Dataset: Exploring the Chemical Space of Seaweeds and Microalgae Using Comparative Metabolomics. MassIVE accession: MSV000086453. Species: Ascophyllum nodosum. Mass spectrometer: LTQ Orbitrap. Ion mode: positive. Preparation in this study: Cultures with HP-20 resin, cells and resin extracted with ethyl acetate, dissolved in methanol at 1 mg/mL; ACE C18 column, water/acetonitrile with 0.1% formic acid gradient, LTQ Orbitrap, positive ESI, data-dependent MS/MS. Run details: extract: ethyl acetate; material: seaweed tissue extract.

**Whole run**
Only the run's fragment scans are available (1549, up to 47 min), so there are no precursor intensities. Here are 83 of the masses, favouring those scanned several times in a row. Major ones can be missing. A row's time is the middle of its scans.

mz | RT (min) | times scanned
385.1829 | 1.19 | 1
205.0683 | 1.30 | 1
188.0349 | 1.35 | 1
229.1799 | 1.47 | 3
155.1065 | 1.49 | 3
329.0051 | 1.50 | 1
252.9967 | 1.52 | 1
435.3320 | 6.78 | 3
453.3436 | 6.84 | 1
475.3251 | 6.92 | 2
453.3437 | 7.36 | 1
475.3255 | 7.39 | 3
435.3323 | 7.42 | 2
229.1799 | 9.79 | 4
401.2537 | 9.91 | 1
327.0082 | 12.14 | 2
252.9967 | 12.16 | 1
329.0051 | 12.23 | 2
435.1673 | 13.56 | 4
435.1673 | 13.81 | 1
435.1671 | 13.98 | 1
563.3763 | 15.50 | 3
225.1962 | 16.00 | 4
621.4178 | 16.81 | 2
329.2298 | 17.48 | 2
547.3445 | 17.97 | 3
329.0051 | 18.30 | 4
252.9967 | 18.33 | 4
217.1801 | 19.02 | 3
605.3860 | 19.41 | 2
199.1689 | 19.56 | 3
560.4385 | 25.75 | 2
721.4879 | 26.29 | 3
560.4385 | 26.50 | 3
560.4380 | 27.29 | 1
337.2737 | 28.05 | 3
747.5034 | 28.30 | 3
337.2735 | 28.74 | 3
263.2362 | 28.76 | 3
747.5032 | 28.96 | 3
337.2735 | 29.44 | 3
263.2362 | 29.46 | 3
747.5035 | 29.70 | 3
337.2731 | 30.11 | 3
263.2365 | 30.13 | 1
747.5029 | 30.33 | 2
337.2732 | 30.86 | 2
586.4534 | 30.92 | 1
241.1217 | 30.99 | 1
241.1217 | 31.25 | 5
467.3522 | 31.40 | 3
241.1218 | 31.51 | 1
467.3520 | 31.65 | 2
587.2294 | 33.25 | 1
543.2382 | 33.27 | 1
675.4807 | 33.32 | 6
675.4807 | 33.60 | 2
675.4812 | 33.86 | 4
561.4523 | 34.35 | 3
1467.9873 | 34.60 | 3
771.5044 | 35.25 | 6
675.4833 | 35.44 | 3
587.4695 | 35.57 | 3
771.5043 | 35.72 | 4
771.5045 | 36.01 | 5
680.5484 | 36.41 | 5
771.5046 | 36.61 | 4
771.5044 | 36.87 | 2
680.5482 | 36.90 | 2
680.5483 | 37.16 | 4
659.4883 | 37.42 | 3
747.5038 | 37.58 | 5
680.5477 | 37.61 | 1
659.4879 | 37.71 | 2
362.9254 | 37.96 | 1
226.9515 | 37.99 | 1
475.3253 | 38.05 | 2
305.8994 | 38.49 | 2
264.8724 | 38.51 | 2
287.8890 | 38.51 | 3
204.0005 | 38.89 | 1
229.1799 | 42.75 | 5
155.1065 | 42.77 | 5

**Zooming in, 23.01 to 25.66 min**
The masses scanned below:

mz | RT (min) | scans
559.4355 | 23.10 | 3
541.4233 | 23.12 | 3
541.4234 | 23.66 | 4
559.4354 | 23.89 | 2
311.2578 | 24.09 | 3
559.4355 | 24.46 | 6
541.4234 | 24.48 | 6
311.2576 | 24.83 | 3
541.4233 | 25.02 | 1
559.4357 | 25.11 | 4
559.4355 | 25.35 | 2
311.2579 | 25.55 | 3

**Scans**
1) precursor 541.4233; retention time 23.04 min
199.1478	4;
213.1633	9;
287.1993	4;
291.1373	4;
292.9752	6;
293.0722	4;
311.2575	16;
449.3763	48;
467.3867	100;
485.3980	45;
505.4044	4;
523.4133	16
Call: Neutral losses: H2O to 523.4133. Tentative formulas, best first: C33H58NaO4+, score 0.20. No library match.

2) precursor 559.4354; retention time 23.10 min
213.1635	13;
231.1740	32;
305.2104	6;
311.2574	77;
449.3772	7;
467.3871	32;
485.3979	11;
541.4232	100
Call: The ion is C35H59O5+. (p = 0.98). Likely class: Glycerolipids.
Peak formulas, by exact mass:
m/z 485.3979 C32H53O3+ (C3H6O2 lost)
m/z 467.3871 C32H51O2+ (C3H8O3 lost)
m/z 449.3772 C32H49O+
m/z 311.2574 C19H35O3+
m/z 305.2104 C19H29O3+
m/z 231.1740 C16H23O+
m/z 213.1635 C16H21+

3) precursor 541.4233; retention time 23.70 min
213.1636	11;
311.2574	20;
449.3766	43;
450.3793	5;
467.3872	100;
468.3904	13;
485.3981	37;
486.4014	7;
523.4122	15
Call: Neutral losses: H2O to 523.4122. Tentative formulas, best first: C33H58NaO4+, score 0.23. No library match.

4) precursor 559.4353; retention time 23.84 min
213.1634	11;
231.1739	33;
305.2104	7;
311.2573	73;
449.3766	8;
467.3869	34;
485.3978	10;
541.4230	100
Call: The ion is C35H59O5+.

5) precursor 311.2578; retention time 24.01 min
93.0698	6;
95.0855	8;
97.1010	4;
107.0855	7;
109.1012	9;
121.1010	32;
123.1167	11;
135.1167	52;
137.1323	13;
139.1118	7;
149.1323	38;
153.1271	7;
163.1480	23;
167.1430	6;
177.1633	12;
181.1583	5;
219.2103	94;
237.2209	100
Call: The ion is C19H35O3+. (p = 1.00).
Peak formulas, by exact mass:
m/z 237.2209 C16H29O+ (C3H6O2 lost)
m/z 219.2103 C16H27+ (C3H8O3 lost)
m/z 181.1583 C12H21O+
m/z 177.1633 C13H21+
m/z 167.1430 C11H19O+
m/z 163.1480 C12H19+
m/z 153.1271 C10H17O+
m/z 149.1323 C11H17+
m/z 139.1118 C9H15O+
m/z 137.1323 C10H17+
m/z 135.1167 C10H15+
m/z 123.1167 C9H15+
m/z 121.1010 C9H13+
m/z 109.1012 C8H13+
m/z 107.0855 C8H11+
m/z 97.1010 C7H13+
m/z 95.0855 C7H11+
m/z 93.0698 C7H9+

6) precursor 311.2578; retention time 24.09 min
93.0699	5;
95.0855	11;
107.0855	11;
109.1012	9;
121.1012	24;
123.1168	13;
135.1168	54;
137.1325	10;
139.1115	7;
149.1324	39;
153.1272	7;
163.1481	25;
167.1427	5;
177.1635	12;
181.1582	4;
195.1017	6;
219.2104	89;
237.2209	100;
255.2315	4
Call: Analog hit: MG 18:1 | [M+H-H2O]+ | delta -28.0313 | -C2H4. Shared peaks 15, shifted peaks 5. Ion formula C19H35O3+. Treat the relationship as a lead only.
Peak formulas, by exact mass:
m/z 255.2315 C16H31O2+ (C3H4O lost)
m/z 237.2209 C16H29O+ (C3H6O2 lost)
m/z 219.2104 C16H27+ (C3H8O3 lost)
m/z 181.1582 C12H21O+
m/z 177.1635 C13H21+
m/z 167.1427 C11H19O+
m/z 163.1481 C12H19+
m/z 153.1272 C10H17O+
m/z 149.1324 C11H17+
m/z 139.1115 C9H15O+
m/z 137.1325 C10H17+
m/z 135.1168 C10H15+
m/z 123.1168 C9H15+
m/z 121.1012 C9H13+
m/z 109.1012 C8H13+
m/z 107.0855 C8H11+
m/z 95.0855 C7H11+
m/z 93.0699 C7H9+

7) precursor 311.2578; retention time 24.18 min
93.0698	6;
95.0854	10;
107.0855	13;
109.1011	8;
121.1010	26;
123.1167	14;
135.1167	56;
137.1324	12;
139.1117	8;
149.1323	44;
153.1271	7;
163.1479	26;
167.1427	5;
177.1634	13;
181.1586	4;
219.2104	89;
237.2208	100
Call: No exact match. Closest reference: MG 18:1 ([M+H-H2O]+ 339.2894), shifted by -28.0313 (-C2H4). 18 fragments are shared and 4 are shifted. Ion formula C19H35O3+. The link is tentative.
Peak formulas, by exact mass:
m/z 237.2208 C16H29O+ (C3H6O2 lost)
m/z 219.2104 C16H27+ (C3H8O3 lost)
m/z 181.1586 C12H21O+
m/z 177.1634 C13H21+
m/z 167.1427 C11H19O+
m/z 163.1479 C12H19+
m/z 153.1271 C10H17O+
m/z 149.1323 C11H17+
m/z 139.1117 C9H15O+
m/z 137.1324 C10H17+
m/z 135.1167 C10H15+
m/z 123.1167 C9H15+
m/z 121.1010 C9H13+
m/z 109.1011 C8H13+
m/z 107.0855 C8H11+
m/z 95.0854 C7H11+
m/z 93.0698 C7H9+

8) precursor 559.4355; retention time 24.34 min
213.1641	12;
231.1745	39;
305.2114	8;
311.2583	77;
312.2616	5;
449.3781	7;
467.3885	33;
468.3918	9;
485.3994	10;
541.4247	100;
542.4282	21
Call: The ion is C35H59O5+. (p = 0.98). Likely class: Glycerolipids.
Peak formulas, by exact mass:
m/z 541.4247 C35H57O4+ (H2O lost)
m/z 485.3994 C32H53O3+ (C3H6O2 lost)
m/z 467.3885 C32H51O2+ (C3H8O3 lost)
m/z 449.3781 C32H49O+
m/z 311.2583 C19H35O3+
m/z 305.2114 C19H29O3+
m/z 231.1745 C16H23O+
m/z 213.1641 C16H21+

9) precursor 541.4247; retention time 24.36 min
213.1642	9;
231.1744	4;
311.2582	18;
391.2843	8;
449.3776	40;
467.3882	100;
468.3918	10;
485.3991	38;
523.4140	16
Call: Ion formula probably C35H57O4+. This ion alone may not settle the call. (p = 0.84).
Peak formulas, by exact mass:
m/z 523.4140 C35H55O3+ (H2O lost)
m/z 485.3991 C32H53O3+ (C3H4O lost)
m/z 467.3882 C32H51O2+ (C3H6O2 lost)
m/z 449.3776 C32H49O+ (C3H8O3 lost)
m/z 391.2843 C24H39O4+
m/z 311.2582 C19H35O3+
m/z 231.1744 C16H23O+
m/z 213.1642 C16H21+

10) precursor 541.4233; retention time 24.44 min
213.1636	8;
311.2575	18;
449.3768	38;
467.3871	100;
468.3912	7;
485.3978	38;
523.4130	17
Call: Ion formula probably C35H57O4+. This ion alone may not settle the call. (p = 0.52).
Peak formulas, by exact mass:
m/z 523.4130 C35H55O3+ (H2O lost)
m/z 485.3978 C32H53O3+ (C3H4O lost)
m/z 467.3871 C32H51O2+ (C3H6O2 lost)
m/z 449.3768 C32H49O+ (C3H8O3 lost)
m/z 311.2575 C19H35O3+
m/z 213.1636 C16H21+

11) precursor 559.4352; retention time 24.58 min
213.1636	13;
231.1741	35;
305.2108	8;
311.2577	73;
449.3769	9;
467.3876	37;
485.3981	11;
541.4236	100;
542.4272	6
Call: Ion formula probably C35H59O5+.
Peak formulas, by exact mass:
m/z 541.4236 C35H57O4+ (H2O lost)
m/z 485.3981 C32H53O3+ (C3H6O2 lost)
m/z 467.3876 C32H51O2+ (C3H8O3 lost)
m/z 449.3769 C32H49O+
m/z 311.2577 C19H35O3+
m/z 305.2108 C19H29O3+
m/z 231.1741 C16H23O+
m/z 213.1636 C16H21+

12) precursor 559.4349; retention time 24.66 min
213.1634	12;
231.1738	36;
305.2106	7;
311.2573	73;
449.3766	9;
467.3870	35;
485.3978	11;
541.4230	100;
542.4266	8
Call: The ion is C35H59O5+. (p = 0.98). Likely class: Glycerolipids.
Peak formulas, by exact mass:
m/z 485.3978 C32H53O3+ (C3H6O2 lost)
m/z 467.3870 C32H51O2+ (C3H8O3 lost)
m/z 449.3766 C32H49O+
m/z 311.2573 C19H35O3+
m/z 305.2106 C19H29O3+
m/z 231.1738 C16H23O+
m/z 213.1634 C16H21+

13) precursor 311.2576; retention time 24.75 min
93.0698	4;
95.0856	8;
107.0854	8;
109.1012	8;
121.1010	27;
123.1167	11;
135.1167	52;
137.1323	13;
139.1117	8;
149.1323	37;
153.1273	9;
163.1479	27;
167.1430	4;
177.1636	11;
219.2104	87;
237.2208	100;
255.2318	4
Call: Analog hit: MG 18:1 | [M+H-H2O]+ | delta -28.0313 | -C2H4. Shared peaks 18, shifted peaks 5. That gives C19H35O3+. The link is tentative.
Peak formulas, by exact mass:
m/z 255.2318 C16H31O2+ (C3H4O lost)
m/z 237.2208 C16H29O+ (C3H6O2 lost)
m/z 219.2104 C16H27+ (C3H8O3 lost)
m/z 177.1636 C13H21+
m/z 167.1430 C11H19O+
m/z 163.1479 C12H19+
m/z 153.1273 C10H17O+
m/z 149.1323 C11H17+
m/z 139.1117 C9H15O+
m/z 137.1323 C10H17+
m/z 135.1167 C10H15+
m/z 123.1167 C9H15+
m/z 121.1010 C9H13+
m/z 109.1012 C8H13+
m/z 107.0854 C8H11+
m/z 95.0856 C7H11+
m/z 93.0698 C7H9+

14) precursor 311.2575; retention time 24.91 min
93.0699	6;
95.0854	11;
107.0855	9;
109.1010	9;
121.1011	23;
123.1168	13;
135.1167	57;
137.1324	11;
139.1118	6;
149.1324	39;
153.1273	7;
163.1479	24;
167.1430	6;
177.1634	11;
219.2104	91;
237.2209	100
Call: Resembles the [M+H-H2O]+ spectrum of MG 18:1 (m/z 339.2894); the precursor differs by -C2H4. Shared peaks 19, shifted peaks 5. Ion formula C19H35O3+. The link is tentative.
Peak formulas, by exact mass:
m/z 237.2209 C16H29O+ (C3H6O2 lost)
m/z 219.2104 C16H27+ (C3H8O3 lost)
m/z 177.1634 C13H21+
m/z 167.1430 C11H19O+
m/z 163.1479 C12H19+
m/z 153.1273 C10H17O+
m/z 149.1324 C11H17+
m/z 139.1118 C9H15O+
m/z 137.1324 C10H17+
m/z 135.1167 C10H15+
m/z 123.1168 C9H15+
m/z 121.1011 C9H13+
m/z 109.1010 C8H13+
m/z 107.0855 C8H11+
m/z 95.0854 C7H11+
m/z 93.0699 C7H9+

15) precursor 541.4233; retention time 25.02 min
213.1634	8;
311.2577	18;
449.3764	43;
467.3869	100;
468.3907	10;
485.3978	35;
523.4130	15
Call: Neutral losses: H2O to 523.4130. Tentative formulas, best first: C33H58NaO4+, score 0.20. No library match.

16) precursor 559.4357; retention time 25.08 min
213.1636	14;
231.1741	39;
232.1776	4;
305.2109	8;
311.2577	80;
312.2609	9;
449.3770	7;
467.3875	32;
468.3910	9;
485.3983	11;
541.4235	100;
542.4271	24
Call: The ion is C35H59O5+. (p = 0.98). Likely class: Glycerolipids.
Peak formulas, by exact mass:
m/z 541.4235 C35H57O4+ (H2O lost)
m/z 485.3983 C32H53O3+ (C3H6O2 lost)
m/z 467.3875 C32H51O2+ (C3H8O3 lost)
m/z 449.3770 C32H49O+
m/z 311.2577 C19H35O3+
m/z 305.2109 C19H29O3+
m/z 231.1741 C16H23O+
m/z 213.1636 C16H21+

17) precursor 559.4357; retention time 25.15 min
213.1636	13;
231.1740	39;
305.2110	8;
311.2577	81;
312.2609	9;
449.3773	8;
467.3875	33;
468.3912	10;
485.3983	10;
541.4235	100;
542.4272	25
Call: The ion is C35H59O5+. (p = 0.98). Likely class: Glycerolipids.
Peak formulas, by exact mass:
m/z 541.4235 C35H57O4+ (H2O lost)
m/z 485.3983 C32H53O3+ (C3H6O2 lost)
m/z 467.3875 C32H51O2+ (C3H8O3 lost)
m/z 449.3773 C32H49O+
m/z 311.2577 C19H35O3+
m/z 305.2110 C19H29O3+
m/z 231.1740 C16H23O+
m/z 213.1636 C16H21+

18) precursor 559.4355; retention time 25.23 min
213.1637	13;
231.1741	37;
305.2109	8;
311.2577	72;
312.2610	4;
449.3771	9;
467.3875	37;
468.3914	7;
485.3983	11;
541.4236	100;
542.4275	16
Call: The ion is C35H59O5+. (p = 0.98). Likely class: Glycerolipids.
Peak formulas, by exact mass:
m/z 541.4236 C35H57O4+ (H2O lost)
m/z 485.3983 C32H53O3+ (C3H6O2 lost)
m/z 467.3875 C32H51O2+ (C3H8O3 lost)
m/z 449.3771 C32H49O+
m/z 311.2577 C19H35O3+
m/z 305.2109 C19H29O3+
m/z 231.1741 C16H23O+
m/z 213.1637 C16H21+

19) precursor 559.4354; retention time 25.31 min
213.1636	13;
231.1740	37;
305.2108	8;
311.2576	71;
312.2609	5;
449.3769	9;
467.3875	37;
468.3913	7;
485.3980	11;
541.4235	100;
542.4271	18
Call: The ion is C35H59O5+. (p = 0.98). Likely class: Glycerolipids.
Peak formulas, by exact mass:
m/z 485.3980 C32H53O3+ (C3H6O2 lost)
m/z 467.3875 C32H51O2+ (C3H8O3 lost)
m/z 449.3769 C32H49O+
m/z 311.2576 C19H35O3+
m/z 305.2108 C19H29O3+
m/z 231.1740 C16H23O+
m/z 213.1636 C16H21+

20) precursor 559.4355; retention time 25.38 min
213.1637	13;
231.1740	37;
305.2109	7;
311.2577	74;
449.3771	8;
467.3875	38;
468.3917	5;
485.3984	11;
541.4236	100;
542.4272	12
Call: The ion is C35H59O5+. (p = 0.98). Likely class: Glycerolipids.
Peak formulas, by exact mass:
m/z 541.4236 C35H57O4+ (H2O lost)
m/z 485.3984 C32H53O3+ (C3H6O2 lost)
m/z 467.3875 C32H51O2+ (C3H8O3 lost)
m/z 449.3771 C32H49O+
m/z 311.2577 C19H35O3+
m/z 305.2109 C19H29O3+
m/z 231.1740 C16H23O+
m/z 213.1637 C16H21+

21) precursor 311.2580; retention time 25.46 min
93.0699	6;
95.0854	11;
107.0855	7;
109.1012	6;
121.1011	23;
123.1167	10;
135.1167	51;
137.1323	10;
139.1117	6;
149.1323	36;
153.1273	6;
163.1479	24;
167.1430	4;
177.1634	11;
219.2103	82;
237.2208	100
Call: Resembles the [M+H-H2O]+ spectrum of MG 18:1 (m/z 339.2894); the precursor differs by -C2H4. 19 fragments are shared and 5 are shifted. That gives C19H35O3+. The scaffold is a hypothesis.
Peak formulas, by exact mass:
m/z 237.2208 C16H29O+ (C3H6O2 lost)
m/z 219.2103 C16H27+ (C3H8O3 lost)
m/z 177.1634 C13H21+
m/z 167.1430 C11H19O+
m/z 163.1479 C12H19+
m/z 153.1273 C10H17O+
m/z 149.1323 C11H17+
m/z 139.1117 C9H15O+
m/z 137.1323 C10H17+
m/z 135.1167 C10H15+
m/z 123.1167 C9H15+
m/z 121.1011 C9H13+
m/z 109.1012 C8H13+
m/z 107.0855 C8H11+
m/z 95.0854 C7H11+
m/z 93.0699 C7H9+

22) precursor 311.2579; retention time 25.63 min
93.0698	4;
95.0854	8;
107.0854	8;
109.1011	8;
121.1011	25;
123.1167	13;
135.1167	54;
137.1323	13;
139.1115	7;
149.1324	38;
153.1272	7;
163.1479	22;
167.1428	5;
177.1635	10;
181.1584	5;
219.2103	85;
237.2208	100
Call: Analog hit: MG 18:1 | [M+H-H2O]+ | delta -28.0313 | -C2H4. 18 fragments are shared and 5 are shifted. That gives C19H35O3+. The formula is firmer than the structure.
Peak formulas, by exact mass:
m/z 237.2208 C16H29O+ (C3H6O2 lost)
m/z 219.2103 C16H27+ (C3H8O3 lost)
m/z 181.1584 C12H21O+
m/z 177.1635 C13H21+
m/z 167.1428 C11H19O+
m/z 163.1479 C12H19+
m/z 153.1272 C10H17O+
m/z 149.1324 C11H17+
m/z 139.1115 C9H15O+
m/z 137.1323 C10H17+
m/z 135.1167 C10H15+
m/z 123.1167 C9H15+
m/z 121.1011 C9H13+
m/z 109.1011 C8H13+
m/z 107.0854 C8H11+
m/z 95.0854 C7H11+
m/z 93.0698 C7H9+

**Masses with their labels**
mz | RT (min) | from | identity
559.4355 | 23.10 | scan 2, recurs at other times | C35H59O5+ (perhaps background, or a peak's tail)
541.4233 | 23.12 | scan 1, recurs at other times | unknown (perhaps background, or a peak's tail)
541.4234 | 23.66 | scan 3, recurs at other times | unknown (perhaps background, or a peak's tail)
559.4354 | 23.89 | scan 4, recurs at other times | probably C35H59O5+ (perhaps background, or a peak's tail)
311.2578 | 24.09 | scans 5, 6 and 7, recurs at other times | C19H35O3+ (perhaps background, or a peak's tail)
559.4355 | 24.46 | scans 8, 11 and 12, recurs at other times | C35H59O5+ (perhaps background, or a peak's tail)
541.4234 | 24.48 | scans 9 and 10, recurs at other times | tentatively C35H57O4+ (perhaps background, or a peak's tail)
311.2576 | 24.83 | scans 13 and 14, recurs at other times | C19H35O3+ (perhaps background, or a peak's tail)
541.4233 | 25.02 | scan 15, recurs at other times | unknown (perhaps background, or a peak's tail)
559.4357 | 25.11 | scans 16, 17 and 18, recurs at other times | C35H59O5+ (perhaps background, or a peak's tail)
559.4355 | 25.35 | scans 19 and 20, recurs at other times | C35H59O5+ (perhaps background, or a peak's tail)
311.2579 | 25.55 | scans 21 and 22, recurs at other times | C19H35O3+ (perhaps background, or a peak's tail)